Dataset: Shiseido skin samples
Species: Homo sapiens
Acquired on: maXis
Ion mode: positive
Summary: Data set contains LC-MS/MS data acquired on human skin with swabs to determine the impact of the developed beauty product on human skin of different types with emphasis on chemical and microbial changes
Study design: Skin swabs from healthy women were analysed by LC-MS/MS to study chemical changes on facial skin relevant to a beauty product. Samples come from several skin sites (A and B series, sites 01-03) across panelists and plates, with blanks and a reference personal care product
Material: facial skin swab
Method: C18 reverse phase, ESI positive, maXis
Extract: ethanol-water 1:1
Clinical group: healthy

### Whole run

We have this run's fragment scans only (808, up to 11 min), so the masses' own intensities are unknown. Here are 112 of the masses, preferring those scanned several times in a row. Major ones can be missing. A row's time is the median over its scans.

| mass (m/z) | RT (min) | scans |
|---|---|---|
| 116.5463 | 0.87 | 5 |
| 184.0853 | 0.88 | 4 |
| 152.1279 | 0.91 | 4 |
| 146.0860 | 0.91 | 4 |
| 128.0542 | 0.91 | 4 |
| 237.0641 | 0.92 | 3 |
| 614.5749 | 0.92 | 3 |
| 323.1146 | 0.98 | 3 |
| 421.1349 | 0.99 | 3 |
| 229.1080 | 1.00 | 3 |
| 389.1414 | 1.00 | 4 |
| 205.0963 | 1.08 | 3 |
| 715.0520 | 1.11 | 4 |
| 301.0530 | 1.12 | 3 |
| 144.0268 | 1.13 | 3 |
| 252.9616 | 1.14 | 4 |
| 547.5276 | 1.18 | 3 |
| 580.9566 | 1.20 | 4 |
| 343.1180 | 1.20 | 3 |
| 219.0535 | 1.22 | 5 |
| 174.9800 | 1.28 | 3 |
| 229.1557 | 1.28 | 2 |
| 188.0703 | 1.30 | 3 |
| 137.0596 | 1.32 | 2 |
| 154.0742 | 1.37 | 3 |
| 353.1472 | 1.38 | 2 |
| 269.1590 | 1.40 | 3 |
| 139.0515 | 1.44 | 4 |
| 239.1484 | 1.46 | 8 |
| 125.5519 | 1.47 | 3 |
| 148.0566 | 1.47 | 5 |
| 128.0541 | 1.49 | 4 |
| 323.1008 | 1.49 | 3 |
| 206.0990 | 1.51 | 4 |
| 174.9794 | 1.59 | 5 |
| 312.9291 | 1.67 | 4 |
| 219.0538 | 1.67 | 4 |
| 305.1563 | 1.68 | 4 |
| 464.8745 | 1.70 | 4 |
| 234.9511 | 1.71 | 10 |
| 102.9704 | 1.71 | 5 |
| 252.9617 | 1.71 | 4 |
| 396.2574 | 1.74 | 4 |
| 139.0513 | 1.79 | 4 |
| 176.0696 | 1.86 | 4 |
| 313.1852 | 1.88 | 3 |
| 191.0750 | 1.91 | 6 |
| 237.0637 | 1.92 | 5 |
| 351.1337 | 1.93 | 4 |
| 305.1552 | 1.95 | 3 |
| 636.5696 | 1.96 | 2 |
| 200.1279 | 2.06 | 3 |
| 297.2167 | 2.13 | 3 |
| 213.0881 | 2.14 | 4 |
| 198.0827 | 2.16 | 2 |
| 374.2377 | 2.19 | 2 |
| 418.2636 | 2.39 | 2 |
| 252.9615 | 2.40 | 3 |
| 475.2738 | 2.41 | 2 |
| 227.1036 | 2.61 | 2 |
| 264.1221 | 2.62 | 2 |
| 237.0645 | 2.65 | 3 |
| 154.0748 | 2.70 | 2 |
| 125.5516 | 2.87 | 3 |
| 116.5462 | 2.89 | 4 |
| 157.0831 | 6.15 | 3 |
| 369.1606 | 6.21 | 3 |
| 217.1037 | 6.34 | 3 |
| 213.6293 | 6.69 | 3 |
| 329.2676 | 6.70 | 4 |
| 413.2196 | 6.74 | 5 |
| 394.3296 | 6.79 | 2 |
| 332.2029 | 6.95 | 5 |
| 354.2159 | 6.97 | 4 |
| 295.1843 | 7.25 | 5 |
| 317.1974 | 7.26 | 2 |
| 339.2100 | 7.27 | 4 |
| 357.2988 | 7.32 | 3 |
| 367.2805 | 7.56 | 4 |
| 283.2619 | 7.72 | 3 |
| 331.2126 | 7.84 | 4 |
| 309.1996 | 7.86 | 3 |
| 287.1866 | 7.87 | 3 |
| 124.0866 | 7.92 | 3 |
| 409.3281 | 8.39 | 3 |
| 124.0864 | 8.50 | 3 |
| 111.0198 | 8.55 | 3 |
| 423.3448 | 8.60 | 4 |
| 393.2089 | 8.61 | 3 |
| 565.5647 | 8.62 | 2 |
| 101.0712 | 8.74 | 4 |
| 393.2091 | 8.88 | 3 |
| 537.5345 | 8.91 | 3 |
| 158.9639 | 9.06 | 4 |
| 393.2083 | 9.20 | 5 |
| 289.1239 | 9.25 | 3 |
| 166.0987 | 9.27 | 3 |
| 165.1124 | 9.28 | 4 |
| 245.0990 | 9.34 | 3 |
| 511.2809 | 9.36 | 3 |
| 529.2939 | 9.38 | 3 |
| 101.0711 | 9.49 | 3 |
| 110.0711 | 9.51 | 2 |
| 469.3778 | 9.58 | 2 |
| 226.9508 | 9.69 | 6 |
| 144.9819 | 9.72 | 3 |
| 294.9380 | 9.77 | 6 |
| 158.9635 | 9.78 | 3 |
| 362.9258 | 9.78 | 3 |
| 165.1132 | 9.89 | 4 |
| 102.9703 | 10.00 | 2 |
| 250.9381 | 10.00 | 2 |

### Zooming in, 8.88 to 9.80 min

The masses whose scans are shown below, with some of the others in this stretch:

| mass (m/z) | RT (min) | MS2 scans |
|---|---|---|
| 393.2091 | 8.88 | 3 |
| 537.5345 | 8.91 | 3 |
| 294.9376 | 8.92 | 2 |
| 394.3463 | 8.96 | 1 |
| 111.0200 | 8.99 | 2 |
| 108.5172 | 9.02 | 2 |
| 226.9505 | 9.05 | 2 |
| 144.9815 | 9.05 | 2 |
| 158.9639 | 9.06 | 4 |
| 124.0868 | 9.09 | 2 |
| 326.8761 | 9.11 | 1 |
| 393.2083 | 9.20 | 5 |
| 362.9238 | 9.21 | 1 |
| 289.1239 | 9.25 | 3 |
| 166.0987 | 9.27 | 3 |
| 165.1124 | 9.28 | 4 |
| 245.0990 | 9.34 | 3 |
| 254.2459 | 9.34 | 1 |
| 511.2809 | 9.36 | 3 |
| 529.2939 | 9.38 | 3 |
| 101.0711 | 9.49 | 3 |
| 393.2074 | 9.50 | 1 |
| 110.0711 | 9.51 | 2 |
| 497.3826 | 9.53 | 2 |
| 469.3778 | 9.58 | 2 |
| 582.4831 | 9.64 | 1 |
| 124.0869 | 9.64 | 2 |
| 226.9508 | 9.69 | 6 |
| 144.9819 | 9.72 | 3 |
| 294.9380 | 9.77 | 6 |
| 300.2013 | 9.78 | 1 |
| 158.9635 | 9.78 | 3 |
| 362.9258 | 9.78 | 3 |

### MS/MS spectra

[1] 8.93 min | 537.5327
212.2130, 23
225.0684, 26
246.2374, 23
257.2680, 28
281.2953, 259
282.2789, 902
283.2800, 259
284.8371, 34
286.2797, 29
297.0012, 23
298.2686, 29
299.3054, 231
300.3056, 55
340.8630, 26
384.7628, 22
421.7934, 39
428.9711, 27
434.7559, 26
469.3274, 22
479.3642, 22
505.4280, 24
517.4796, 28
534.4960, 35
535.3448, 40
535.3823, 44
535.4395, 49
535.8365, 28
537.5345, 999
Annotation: Tentatively N-[2-(hexadecanoylamino)ethyl]hexadecanamide, CCCCCCCCCCCCCCCC(=O)NCCNC(=O)CCCCCCCCCCCCCCC or a related isomer (C34H68N2O2, [M+H]+). This scan alone may not settle the call. Estimated probability 0.53.
Annotated peaks:
281.2953 C18H37N2+
282.2789 C18H36NO+
299.3054 C18H39N2O+
537.5345 C34H69N2O2+ (precursor)

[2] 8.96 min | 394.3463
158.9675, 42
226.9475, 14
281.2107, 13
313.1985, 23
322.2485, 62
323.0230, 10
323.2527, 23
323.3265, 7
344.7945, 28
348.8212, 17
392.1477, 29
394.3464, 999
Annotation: Tentative composition C28H44N+. This scan alone may not settle the call.

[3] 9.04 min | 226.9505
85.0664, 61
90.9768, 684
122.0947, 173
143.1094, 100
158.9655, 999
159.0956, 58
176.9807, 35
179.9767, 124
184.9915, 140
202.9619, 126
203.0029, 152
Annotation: Likely salt cluster ion. This scan alone may not settle the call. Estimated probability 0.95.

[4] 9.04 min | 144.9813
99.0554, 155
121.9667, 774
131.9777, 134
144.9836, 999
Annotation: Tentative composition C2H7ClO3P+. Some main peaks are unassigned, so the spectrum may be mixed.

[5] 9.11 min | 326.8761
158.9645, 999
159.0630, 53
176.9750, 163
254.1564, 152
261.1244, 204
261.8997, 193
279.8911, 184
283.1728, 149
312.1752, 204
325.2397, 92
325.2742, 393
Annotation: Likely inorganic or metal-containing ion. This scan alone may not settle the call. Estimated probability 0.74.

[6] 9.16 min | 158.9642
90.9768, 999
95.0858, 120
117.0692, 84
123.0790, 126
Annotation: Likely salt cluster ion. This scan alone may not settle the call. Estimated probability 0.95.

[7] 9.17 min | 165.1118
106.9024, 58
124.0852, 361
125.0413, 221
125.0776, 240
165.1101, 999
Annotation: Tentative composition C6H14N4Na+. This scan alone may not settle the call.

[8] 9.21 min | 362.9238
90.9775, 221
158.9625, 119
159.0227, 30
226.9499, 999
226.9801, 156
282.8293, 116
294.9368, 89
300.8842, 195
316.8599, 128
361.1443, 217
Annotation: Likely salt cluster ion. Estimated probability 0.80.

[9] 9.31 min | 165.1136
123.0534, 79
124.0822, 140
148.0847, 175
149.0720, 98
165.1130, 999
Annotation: Tentative composition C8H13N4+. This scan alone may not settle the call.

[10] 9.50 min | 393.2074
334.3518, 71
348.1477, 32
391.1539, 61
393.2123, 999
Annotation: Tentative composition C16H34NaO9+. This ion alone may not settle the call.

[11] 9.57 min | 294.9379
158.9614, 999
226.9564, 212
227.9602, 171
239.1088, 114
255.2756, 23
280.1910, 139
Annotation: Likely salt cluster ion. This scan alone may not settle the call. Estimated probability 0.78.

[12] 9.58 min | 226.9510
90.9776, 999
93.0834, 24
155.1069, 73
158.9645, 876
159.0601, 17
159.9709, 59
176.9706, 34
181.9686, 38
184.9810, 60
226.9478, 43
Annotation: Likely salt cluster ion. This scan alone may not settle the call. Estimated probability 0.95.

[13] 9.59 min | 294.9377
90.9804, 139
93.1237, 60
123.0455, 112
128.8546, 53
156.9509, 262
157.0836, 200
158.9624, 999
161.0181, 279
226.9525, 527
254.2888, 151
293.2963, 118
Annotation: Likely salt cluster ion. Estimated probability 0.80.

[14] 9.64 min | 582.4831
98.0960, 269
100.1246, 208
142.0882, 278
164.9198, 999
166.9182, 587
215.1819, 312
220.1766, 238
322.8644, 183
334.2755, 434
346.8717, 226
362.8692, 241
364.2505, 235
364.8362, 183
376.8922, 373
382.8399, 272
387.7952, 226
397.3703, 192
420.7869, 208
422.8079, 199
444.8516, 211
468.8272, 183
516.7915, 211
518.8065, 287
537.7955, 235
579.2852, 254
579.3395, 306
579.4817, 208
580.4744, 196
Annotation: Fragments with one fitting formula: 142.0882 C7H12NO2+, 98.0960 C6H12N+.

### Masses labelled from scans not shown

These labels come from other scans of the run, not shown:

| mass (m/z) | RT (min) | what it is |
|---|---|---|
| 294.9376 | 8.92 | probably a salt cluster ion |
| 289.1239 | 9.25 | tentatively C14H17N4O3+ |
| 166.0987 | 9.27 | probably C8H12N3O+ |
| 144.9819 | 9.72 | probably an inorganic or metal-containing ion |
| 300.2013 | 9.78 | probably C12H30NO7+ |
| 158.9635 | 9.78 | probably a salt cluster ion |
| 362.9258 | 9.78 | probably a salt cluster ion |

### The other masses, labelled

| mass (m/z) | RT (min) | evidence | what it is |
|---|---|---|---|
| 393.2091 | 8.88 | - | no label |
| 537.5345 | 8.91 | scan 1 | tentatively N-[2-(hexadecanoylamino)ethyl]hexadecanamide or an isomer, C34H68N2O2 [M+H]+, usually a lab contaminant |
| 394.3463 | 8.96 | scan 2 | tentatively C28H44N+ |
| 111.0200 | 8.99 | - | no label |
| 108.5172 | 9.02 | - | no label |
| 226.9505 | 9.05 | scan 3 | probably a salt cluster ion |
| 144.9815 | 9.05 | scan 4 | tentatively C2H7ClO3P+ (the spectrum may be mixed) |
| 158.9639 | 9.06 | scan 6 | probably a salt cluster ion |
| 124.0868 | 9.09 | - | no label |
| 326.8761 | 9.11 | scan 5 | probably an inorganic or metal-containing ion |
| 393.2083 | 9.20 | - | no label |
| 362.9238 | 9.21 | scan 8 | probably a salt cluster ion |
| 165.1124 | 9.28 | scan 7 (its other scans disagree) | tentatively C6H14N4Na+ |
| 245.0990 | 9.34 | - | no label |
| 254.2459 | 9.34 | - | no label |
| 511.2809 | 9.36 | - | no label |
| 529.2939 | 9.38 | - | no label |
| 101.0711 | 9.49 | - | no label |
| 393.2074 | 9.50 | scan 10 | tentatively C16H34NaO9+ |
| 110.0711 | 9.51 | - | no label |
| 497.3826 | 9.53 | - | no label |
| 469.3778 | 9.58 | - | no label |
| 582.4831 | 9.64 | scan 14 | no label |
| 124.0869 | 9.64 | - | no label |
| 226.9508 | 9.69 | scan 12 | probably a salt cluster ion |
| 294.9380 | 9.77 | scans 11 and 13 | probably a salt cluster ion |